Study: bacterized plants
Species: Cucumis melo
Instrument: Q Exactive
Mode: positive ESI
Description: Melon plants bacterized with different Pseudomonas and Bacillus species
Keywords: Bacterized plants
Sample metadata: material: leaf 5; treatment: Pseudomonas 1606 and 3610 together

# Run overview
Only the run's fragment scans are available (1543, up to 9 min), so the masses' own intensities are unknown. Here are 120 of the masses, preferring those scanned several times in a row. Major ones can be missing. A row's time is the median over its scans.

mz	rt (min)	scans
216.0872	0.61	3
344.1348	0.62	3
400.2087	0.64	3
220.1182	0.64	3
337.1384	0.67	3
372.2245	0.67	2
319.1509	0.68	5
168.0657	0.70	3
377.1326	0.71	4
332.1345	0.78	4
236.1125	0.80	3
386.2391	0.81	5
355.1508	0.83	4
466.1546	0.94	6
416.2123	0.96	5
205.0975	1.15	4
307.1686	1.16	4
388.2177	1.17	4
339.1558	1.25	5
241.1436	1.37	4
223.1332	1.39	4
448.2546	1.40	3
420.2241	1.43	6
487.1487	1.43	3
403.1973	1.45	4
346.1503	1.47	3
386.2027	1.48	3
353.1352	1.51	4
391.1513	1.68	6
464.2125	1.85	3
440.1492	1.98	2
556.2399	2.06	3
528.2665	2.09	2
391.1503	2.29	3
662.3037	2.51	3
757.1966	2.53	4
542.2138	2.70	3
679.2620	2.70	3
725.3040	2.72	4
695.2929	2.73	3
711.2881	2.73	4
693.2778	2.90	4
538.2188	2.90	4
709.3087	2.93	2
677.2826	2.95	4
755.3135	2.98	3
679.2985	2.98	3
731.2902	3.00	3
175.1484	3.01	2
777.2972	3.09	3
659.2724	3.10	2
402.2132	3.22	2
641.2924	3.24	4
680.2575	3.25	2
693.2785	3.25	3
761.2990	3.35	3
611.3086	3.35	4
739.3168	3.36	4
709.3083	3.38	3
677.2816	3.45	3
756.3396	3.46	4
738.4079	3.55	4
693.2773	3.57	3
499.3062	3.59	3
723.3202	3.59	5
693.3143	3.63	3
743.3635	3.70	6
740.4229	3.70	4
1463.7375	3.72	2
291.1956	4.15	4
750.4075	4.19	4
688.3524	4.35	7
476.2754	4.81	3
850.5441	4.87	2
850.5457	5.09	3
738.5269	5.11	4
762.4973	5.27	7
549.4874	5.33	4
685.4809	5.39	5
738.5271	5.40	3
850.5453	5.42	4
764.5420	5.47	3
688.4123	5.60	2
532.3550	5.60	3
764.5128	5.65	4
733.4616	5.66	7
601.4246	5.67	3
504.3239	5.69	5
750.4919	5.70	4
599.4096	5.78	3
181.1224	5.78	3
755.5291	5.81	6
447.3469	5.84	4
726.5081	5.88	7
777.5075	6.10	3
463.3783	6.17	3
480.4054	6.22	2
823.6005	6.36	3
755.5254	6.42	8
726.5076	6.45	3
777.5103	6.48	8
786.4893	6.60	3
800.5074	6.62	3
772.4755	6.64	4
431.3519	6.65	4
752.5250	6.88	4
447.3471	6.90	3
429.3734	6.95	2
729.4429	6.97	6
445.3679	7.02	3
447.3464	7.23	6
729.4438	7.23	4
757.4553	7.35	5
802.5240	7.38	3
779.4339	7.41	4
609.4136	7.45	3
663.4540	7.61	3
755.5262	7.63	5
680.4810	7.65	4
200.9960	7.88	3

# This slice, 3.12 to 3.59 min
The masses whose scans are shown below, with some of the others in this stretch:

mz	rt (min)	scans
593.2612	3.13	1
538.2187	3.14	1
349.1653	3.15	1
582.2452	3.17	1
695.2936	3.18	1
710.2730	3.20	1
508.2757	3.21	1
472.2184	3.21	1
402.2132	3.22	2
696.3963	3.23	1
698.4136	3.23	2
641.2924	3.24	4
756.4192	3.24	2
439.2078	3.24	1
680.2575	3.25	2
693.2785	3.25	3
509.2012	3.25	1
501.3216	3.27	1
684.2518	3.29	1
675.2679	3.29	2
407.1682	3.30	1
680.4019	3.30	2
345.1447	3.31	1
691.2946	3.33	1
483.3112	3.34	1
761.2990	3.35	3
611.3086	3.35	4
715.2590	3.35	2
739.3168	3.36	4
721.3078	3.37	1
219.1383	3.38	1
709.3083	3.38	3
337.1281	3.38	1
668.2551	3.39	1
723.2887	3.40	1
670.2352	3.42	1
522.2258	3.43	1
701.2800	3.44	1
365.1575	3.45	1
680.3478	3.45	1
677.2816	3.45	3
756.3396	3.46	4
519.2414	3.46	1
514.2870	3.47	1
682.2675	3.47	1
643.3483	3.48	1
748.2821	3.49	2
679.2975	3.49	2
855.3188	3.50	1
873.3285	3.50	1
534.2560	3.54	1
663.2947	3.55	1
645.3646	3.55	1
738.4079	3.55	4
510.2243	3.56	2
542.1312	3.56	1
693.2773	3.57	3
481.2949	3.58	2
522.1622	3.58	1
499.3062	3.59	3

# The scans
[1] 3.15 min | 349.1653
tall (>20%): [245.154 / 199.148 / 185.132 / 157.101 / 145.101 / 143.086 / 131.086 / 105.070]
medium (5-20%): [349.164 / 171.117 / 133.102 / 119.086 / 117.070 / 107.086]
Best ion formula, uncertain: C19H25O6+. Confidence 0.51.
Peak formulas, by exact mass:
105.070: C8H9+
107.086: C8H11+
117.070: C9H9+
119.086: C9H11+
131.086: C10H11+
133.102: C10H13+
143.086: C11H11+
145.101: C11H13+
157.101: C12H13+ (loss of C7H12O6)
171.117: C13H15+ (loss of C6H10O6)
185.132: C14H17+ (loss of C5H8O6)
199.148: C15H19+ (loss of C4H6O6)
245.154: C16H21O2+ (loss of C3H4O4)
349.164: C19H25O6+ (precursor)

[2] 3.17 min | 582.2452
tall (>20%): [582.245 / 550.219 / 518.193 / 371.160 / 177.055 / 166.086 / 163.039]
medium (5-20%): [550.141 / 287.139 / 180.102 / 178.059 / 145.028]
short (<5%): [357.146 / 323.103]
Losses from the precursor: CH4O to 550.219. Candidate ion formulas, none certain: C30H36N3O9+ 0.24.

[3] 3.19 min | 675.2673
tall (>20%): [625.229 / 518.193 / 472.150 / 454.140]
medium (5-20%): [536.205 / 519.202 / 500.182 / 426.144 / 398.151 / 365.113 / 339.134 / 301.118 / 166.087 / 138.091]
Ion C35H39N4O10+, likely [M+H]+ of C35H38N4O10; structure open. Confidence 0.97. Class: Tetrapyrroles and derivatives.
Peak formulas, by exact mass:
138.091: C8H12NO+
166.087: C9H12NO2+
301.118: C16H17N2O4+
339.134: C19H19N2O4+
365.113: C20H17N2O5+
398.151: C24H20N3O3+
426.144: C25H20N3O4+
454.140: C26H20N3O5+
472.150: C26H22N3O6+
500.182: C28H26N3O6+ (loss of C7H13NO4)
518.193: C28H28N3O7+ (loss of C7H11NO3)
519.202: C30H31O8+ (loss of C5H8N4O2)
625.229: C34H33N4O8+

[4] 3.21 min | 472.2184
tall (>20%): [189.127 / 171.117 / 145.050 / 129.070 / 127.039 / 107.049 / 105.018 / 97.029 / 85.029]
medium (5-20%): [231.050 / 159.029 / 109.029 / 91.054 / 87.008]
Best ion formula, uncertain: C22H34NO10+. Confidence 0.68.
Peak formulas, by exact mass:
85.029: C4H5O2+
87.008: C3H3O3+
91.054: C7H7+
97.029: C5H5O2+
105.018: C3H5O4+
107.049: C7H7O+
109.029: C6H5O2+
127.039: C6H7O3+
129.070: C10H9+
145.050: C6H9O4+
159.029: C6H7O5+
171.117: C13H15+
189.127: C13H17O+
231.050: C9H11O7+

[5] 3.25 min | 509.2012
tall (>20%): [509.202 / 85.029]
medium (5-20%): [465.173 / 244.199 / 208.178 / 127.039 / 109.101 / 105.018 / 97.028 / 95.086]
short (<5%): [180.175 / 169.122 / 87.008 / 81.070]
Small ions: 169.122 C10H17O2+, 127.039 C6H7O3+, 109.101 C8H13+, 105.018 C3H5O4+, 97.028 C5H5O2+, 95.086 C7H11+, 87.008 C3H3O3+, 85.029 C4H5O2+, 81.070 C6H9+.

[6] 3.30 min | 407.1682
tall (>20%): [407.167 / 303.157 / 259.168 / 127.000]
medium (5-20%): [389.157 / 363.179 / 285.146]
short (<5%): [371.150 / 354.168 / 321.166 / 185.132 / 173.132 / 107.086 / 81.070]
Ion C19H28NaO8+, likely [M+Na]+ of C19H28O8; structure open. Confidence 0.98.
Peak formulas, by exact mass:
81.070: C6H9+
107.086: C8H11+
127.000: C3H4NaO4+
173.132: C13H17+
185.132: C14H17+
259.168: C15H24NaO2+ (loss of C4H4O6)
285.146: C16H22NaO3+ (loss of C3H6O5)
303.157: C16H24NaO4+ (loss of C3H4O4)
321.166: C16H26NaO5+ (loss of C3H2O3)
363.179: C18H28NaO6+ (loss of CO2)
389.157: C19H26NaO7+ (loss of H2O)
407.167: C19H28NaO8+ (precursor)

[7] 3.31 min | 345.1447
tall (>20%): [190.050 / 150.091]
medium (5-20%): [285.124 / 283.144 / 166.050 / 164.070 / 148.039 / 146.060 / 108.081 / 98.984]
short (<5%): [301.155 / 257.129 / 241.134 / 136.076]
Ion C18H21N2O5+, likely [M+H]+ of C18H20N2O5; structure open. Confidence 0.75.
Peak formulas, by exact mass:
108.081: C7H10N+
146.060: C9H8NO+ (loss of C9H13NO4)
148.039: C8H6NO2+ (loss of C10H15NO3)
150.091: C9H12NO+ (loss of C9H9NO4)
164.070: C9H10NO2+ (loss of C9H11NO3)
166.050: C8H8NO3+ (loss of C10H13NO2)
190.050: C10H8NO3+ (loss of C8H13NO2)
283.144: C17H19N2O2+ (loss of CH2O3)
285.124: C16H17N2O3+ (loss of C2H4O2)

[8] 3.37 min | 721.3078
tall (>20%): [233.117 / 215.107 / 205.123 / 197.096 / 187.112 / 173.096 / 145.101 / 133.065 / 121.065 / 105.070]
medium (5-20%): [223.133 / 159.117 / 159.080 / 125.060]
Candidate ion formulas, none certain: C36H49O15+ 0.82. The first would be C36H48O15 as [M+H]+. If C36H49O15+: peaks explained: 233.117 C14H17O3+, 223.133 C13H19O3+, 215.107 C14H15O2+, 205.123 C13H17O2+, 197.096 C14H13O+, 187.112 C13H15O+, 173.096 C12H13O+, 159.117 C12H15+, 159.080 C11H11O+, 145.101 C11H13+, 133.065 C9H9O+, 125.060 C7H9O2+, 121.065 C8H9O+, 105.070 C8H9+.

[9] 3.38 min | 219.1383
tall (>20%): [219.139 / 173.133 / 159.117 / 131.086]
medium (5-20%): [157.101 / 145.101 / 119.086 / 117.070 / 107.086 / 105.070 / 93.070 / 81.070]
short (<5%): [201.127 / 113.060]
The ion is C14H19O2+. Confidence 1.00.
Peak formulas, by exact mass:
81.070: C6H9+ (loss of C8H10O2)
93.070: C7H9+ (loss of C7H10O2)
105.070: C8H9+ (loss of C6H10O2)
107.086: C8H11+ (loss of C6H8O2)
113.060: C6H9O2+ (loss of C8H10)
117.070: C9H9+ (loss of C5H10O2)
119.086: C9H11+ (loss of C5H8O2)
131.086: C10H11+ (loss of C4H8O2)
145.101: C11H13+ (loss of C3H6O2)
157.101: C12H13+ (loss of C2H6O2)
159.117: C12H15+ (loss of C2H4O2)
173.133: C13H17+ (loss of CH2O2)
201.127: C14H17O+ (loss of H2O)
219.139: C14H19O2+ (precursor)

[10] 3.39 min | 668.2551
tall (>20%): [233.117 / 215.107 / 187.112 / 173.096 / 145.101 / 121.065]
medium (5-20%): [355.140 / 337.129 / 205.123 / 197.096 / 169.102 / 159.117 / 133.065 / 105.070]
Ion C31H42NO15+, likely [M+NH4]+ of C31H38O15; structure open. Confidence 0.72.
Peak formulas, by exact mass:
105.070: C8H9+
121.065: C8H9O+
133.065: C9H9O+
145.101: C11H13+
159.117: C12H15+
169.102: C13H13+
173.096: C12H13O+
187.112: C13H15O+
197.096: C14H13O+
205.123: C13H17O2+
215.107: C14H15O2+
233.117: C14H17O3+
337.129: C17H21O7+
355.140: C17H23O8+

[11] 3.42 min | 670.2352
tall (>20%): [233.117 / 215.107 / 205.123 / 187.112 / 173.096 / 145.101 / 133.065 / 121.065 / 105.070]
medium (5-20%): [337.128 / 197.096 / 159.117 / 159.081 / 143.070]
Best ion formula, uncertain: C30H40NO16+. Confidence 0.62.
Peak formulas, by exact mass:
105.070: C8H9+
121.065: C8H9O+
133.065: C9H9O+
143.070: C7H11O3+
145.101: C11H13+
159.081: C11H11O+
159.117: C12H15+
173.096: C12H13O+
187.112: C13H15O+
197.096: C14H13O+
205.123: C13H17O2+
215.107: C14H15O2+
233.117: C14H17O3+
337.128: C17H21O7+

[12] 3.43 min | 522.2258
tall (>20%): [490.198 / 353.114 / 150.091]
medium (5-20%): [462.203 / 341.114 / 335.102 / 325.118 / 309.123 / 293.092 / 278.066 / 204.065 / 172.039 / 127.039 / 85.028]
Ion C28H32N3O7+, likely [M+H]+ of C28H31N3O7; structure open. Confidence 0.96.
Peak formulas, by exact mass:
85.028: C4H5O2+
127.039: C6H7O3+
150.091: C9H12NO+
172.039: C10H6NO2+
204.065: C11H10NO3+
278.066: C13H12NO6+
293.092: C17H13N2O3+
309.123: C18H17N2O3+
325.118: C18H17N2O4+ (loss of C10H15NO3)
335.102: C19H15N2O4+ (loss of C9H17NO3)
341.114: C18H17N2O5+ (loss of C10H15NO2)
353.114: C19H17N2O5+ (loss of C9H15NO2)
462.203: C26H28N3O5+ (loss of C2H4O2)
490.198: C27H28N3O6+ (loss of CH4O)

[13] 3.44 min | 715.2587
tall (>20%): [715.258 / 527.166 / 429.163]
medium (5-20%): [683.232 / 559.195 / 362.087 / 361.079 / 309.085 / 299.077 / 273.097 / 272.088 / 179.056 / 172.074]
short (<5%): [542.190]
Best ion formula, uncertain: C35H40N4NaO11+. Confidence 0.50.
Peak formulas, by exact mass:
172.074: C9H11NNaO+
272.088: C10H14N3O6+
273.097: C12H17O7+
309.085: C15H14N2NaO4+
362.087: C17H16NO8+
542.190: C28H29N3NaO7+ (loss of C7H11NO4)
683.232: C34H36N4NaO10+ (loss of CH4O)
715.258: C35H40N4NaO11+ (precursor)

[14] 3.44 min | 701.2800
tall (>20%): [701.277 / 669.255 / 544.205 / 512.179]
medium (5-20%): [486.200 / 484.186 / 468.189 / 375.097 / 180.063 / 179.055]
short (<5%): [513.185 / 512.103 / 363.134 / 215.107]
Tentatively Hv-NCC-1, COC(=O)C1C(=O)c2c([nH]c(Cc3[nH]c(C=O)c(C)c3CCO)c2C)C1c1[nH]c(CC2NC(=O)C(C(O)CO)=C2C)c(C)c1CCC(=O)O (C35H42N4O10, [M+Na]+). Confidence 0.52.
Peak formulas, by exact mass:
179.055: C6H11O6+
180.063: C7H11NNaO3+
468.189: C26H27N3NaO4+
486.200: C26H29N3NaO5+
512.179: C27H27N3NaO6+ (loss of C8H15NO4)
544.205: C28H31N3NaO7+ (loss of C7H11NO3)
669.255: C34H38N4NaO9+ (loss of CH4O)
701.277: C35H42N4NaO10+ (precursor)
Chance of each structure for C35H42N4O10 [M+Na]+:
0.52 Hv-NCC-1, COC(=O)C1C(=O)c2c([nH]c(Cc3[nH]c(C=O)c(C)c3CCO)c2C)C1c1[nH]c(CC2NC(=O)C(C(O)CO)=C2C)c(C)c1CCC(=O)O
0.48 something else

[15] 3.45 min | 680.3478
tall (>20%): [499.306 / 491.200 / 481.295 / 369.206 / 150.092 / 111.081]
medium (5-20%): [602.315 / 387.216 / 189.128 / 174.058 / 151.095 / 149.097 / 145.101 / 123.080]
Small ions: 150.092 C9H12NO+, 149.097 C10H13O+, 145.101 C11H13+, 123.080 C8H11O+, 111.081 C7H11O+.

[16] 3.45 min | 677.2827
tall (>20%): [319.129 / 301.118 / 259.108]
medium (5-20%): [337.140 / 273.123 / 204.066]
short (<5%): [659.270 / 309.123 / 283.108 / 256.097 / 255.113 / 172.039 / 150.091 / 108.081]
Best ion formula, uncertain: C35H41N4O10+. A better scan would help confirm this. Confidence 0.84.
Peak formulas, by exact mass:
204.066: C11H10NO3+
255.113: C15H15N2O2+
259.108: C14H15N2O3+
273.123: C15H17N2O3+
283.108: C16H15N2O3+
301.118: C16H17N2O4+
319.129: C16H19N2O5+
337.140: C16H21N2O6+

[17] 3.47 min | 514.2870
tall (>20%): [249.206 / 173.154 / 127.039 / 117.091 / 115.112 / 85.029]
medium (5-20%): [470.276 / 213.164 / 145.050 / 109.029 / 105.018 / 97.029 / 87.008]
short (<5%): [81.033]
Ion C22H44NO12+, likely [M+NH4]+ of C22H40O12; structure open. Confidence 0.94.
Peak formulas, by exact mass:
81.033: C5H5O+
85.029: C4H5O2+
87.008: C3H3O3+
97.029: C5H5O2+
105.018: C3H5O4+
109.029: C6H5O2+
115.112: C7H15O+
117.091: C6H13O2+
127.039: C6H7O3+
145.050: C6H9O4+
173.154: C10H21O2+
213.164: C16H21+
249.206: C13H29O4+

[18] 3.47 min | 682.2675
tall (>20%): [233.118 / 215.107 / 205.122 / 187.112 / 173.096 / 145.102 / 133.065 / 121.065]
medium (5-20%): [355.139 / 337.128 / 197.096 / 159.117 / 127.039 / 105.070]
Small ions: 159.117 C12H15+, 145.102 C11H13+, 127.039 C6H7O3+, 121.065 C8H9O+, 105.070 C8H9+. Candidate ion formulas, none certain: C27H44N3O17+ 0.27.

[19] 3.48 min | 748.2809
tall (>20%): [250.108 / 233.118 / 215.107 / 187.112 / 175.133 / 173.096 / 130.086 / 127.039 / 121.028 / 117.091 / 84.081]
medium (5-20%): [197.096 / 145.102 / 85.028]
Candidate ion formulas, none certain: C36H46NO16+ 0.52. If C36H46NO16+: fragment formulas: 250.108 C13H16NO4+, 233.118 C14H17O3+, 215.107 C14H15O2+, 197.096 C14H13O+, 187.112 C13H15O+, 175.133 C9H19O3+, 173.096 C12H13O+, 145.102 C11H13+, 127.039 C6H7O3+, 121.028 C7H5O2+, 117.091 C6H13O2+, 85.028 C4H5O2+.

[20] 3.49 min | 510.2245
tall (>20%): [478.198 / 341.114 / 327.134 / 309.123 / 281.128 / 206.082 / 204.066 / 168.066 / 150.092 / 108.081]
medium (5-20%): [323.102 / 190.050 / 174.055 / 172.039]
Best ion formula, uncertain: C27H32N3O7+. Confidence 0.85.
Peak formulas, by exact mass:
108.081: C7H10N+
150.092: C9H12NO+
168.066: C8H10NO3+
172.039: C10H6NO2+
174.055: C10H8NO2+
190.050: C10H8NO3+
204.066: C11H10NO3+
206.082: C11H12NO3+
281.128: C17H17N2O2+
309.123: C18H17N2O3+
323.102: C18H15N2O4+ (loss of C9H17NO3)
327.134: C18H19N2O4+ (loss of C9H13NO3)
341.114: C18H17N2O5+ (loss of C9H15NO2)
478.198: C26H28N3O6+ (loss of CH4O)

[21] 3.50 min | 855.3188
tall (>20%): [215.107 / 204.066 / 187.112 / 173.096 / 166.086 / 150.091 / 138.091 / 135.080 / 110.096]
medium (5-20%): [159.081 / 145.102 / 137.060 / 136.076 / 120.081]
Small ions: 150.091 C9H12NO+, 145.102 C11H13+, 138.091 C8H12NO+, 137.060 C8H9O2+, 136.076 C8H10NO+, 135.080 C9H11O+, 120.081 C8H10N+, 110.096 C7H12N+.

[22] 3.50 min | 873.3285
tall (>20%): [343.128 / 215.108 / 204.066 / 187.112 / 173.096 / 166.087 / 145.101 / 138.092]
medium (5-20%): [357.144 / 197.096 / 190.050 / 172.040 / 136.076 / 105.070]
Small ions: 166.087 C9H12NO2+, 145.101 C11H13+, 138.092 C8H12NO+, 136.076 C8H10NO+, 105.070 C8H9+. Possible markers: 136.076 (tyrosine immonium).

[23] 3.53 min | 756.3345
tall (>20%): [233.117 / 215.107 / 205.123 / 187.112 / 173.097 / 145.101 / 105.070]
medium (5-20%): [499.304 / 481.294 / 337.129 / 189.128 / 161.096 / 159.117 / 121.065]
Small ions: 159.117 C12H15+, 145.101 C11H13+, 121.065 C8H9O+, 105.070 C8H9+.

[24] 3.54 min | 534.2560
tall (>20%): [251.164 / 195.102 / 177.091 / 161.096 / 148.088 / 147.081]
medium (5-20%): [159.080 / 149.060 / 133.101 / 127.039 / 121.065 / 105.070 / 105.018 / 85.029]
Candidate ion formulas, none certain: C24H40NO12+ 0.63. The first would be C24H36O12 as [M+NH4]+. If C24H40NO12+: peaks explained: 251.164 C15H23O3+, 195.102 C11H15O3+, 177.091 C11H13O2+, 161.096 C11H13O+, 159.080 C11H11O+, 149.060 C9H9O2+, 147.081 C10H11O+, 133.101 C10H13+, 127.039 C6H7O3+, 121.065 C8H9O+, 105.070 C8H9+, 105.018 C3H5O4+, 85.029 C4H5O2+.

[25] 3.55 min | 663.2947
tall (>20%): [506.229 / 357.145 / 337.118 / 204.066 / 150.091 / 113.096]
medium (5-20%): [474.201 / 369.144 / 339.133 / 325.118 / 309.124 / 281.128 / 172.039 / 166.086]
Best ion formula, uncertain: C35H41N4O9+. What was isolated is the M+2 isotope of that ion. Confidence 0.61.

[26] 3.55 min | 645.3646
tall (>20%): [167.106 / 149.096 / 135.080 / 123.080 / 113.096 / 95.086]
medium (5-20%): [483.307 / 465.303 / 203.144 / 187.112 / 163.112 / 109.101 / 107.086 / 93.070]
The ion is C36H53O10+. Confidence 0.96.
Peak formulas, by exact mass:
93.070: C7H9+
95.086: C7H11+
107.086: C8H11+
109.101: C8H13+
113.096: C7H13O+
123.080: C8H11O+
135.080: C9H11O+
149.096: C10H13O+
163.112: C11H15O+
167.106: C10H15O2+
187.112: C13H15O+
203.144: C14H19O+

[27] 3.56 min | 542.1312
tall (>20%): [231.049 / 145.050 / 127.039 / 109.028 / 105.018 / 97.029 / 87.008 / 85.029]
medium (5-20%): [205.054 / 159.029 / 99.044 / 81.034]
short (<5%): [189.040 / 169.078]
Small ions: 159.029 C6H7O5+, 145.050 C6H9O4+, 127.039 C6H7O3+, 109.028 C6H5O2+, 105.018 C3H5O4+, 99.044 C5H7O2+, 97.029 C5H5O2+, 87.008 C3H3O3+, 85.029 C4H5O2+, 81.034 C5H5O+. Candidate ion formulas, none certain: C26H24NO12+ 0.19.

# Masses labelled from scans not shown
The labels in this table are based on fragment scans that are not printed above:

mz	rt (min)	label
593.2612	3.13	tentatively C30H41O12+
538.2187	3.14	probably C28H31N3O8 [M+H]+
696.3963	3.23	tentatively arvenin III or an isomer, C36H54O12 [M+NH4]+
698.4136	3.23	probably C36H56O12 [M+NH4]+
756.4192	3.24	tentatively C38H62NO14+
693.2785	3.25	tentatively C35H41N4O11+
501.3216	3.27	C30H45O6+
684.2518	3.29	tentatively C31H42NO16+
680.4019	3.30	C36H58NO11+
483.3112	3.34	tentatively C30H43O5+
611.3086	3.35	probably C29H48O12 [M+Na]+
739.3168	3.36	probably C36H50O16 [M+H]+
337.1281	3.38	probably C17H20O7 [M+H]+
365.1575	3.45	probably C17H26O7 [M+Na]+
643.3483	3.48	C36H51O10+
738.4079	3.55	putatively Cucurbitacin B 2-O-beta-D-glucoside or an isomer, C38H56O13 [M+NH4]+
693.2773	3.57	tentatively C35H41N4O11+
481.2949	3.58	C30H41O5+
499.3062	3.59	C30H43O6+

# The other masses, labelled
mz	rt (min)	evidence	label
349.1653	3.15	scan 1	tentatively C19H25O6+
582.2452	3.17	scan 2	unknown
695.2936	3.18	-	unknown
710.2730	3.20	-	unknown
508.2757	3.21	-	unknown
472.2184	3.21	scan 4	tentatively C22H34NO10+
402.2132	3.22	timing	probably [M+NH4]+ of the molecule that gives 407.1682 (C19H28O8)
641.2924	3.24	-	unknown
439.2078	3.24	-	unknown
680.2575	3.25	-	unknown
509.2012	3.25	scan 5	unknown
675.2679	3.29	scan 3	probably C35H38N4O10 [M+H]+
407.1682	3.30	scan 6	probably C19H28O8 [M+Na]+
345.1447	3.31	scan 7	probably C18H20N2O5 [M+H]+
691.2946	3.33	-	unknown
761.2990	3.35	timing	probably [M+Na]+ of the molecule that gives 739.3168 (C36H50O16)
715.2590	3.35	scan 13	tentatively C35H40N4NaO11+
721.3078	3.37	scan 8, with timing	probably [M+H-H2O]+ of the molecule that gives 739.3168 (C36H50O16)
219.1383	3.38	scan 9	C14H19O2+
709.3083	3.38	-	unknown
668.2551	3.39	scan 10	probably C31H38O15 [M+NH4]+
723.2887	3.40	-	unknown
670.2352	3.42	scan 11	tentatively C30H40NO16+
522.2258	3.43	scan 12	probably C28H31N3O7 [M+H]+
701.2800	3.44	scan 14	tentatively Hv-NCC-1, C35H42N4O10 [M+Na]+
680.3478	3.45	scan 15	unknown
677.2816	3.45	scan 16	tentatively C35H41N4O10+
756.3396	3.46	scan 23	unknown
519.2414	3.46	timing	probably [M+Na]+ of the molecule that gives 514.2870 (C22H40O12)
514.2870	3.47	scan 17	probably C22H40O12 [M+NH4]+
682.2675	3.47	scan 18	unknown
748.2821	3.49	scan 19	unknown
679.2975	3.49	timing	probably [M+H]+ of the molecule that gives 701.2800 (tentatively Hv-NCC-1)
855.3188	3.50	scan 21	unknown
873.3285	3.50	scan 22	unknown
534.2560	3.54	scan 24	unknown
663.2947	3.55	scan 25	perhaps an isotope peak of C35H41N4O9+
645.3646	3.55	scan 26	C36H53O10+
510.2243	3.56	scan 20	tentatively C27H32N3O7+
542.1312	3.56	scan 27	unknown
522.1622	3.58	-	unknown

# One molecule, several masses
- At 3.30 min, 2 masses probably come from one molecule, C19H28O8: 407.1682 [M+Na]+ and 402.2132 [M+NH4]+.
- At 3.36 min, 3 masses probably come from one molecule, C36H50O16: 739.3168 [M+H]+, 761.2990 [M+Na]+ and 721.3078 [M+H-H2O]+.
- At 3.44 min, 2 masses probably come from one molecule, tentatively Hv-NCC-1 (C35H42N4O10): 701.2800 [M+Na]+ and 679.2975 [M+H]+.
- At 3.47 min, 2 masses probably come from one molecule, C22H40O12: 514.2870 [M+NH4]+ and 519.2414 [M+Na]+.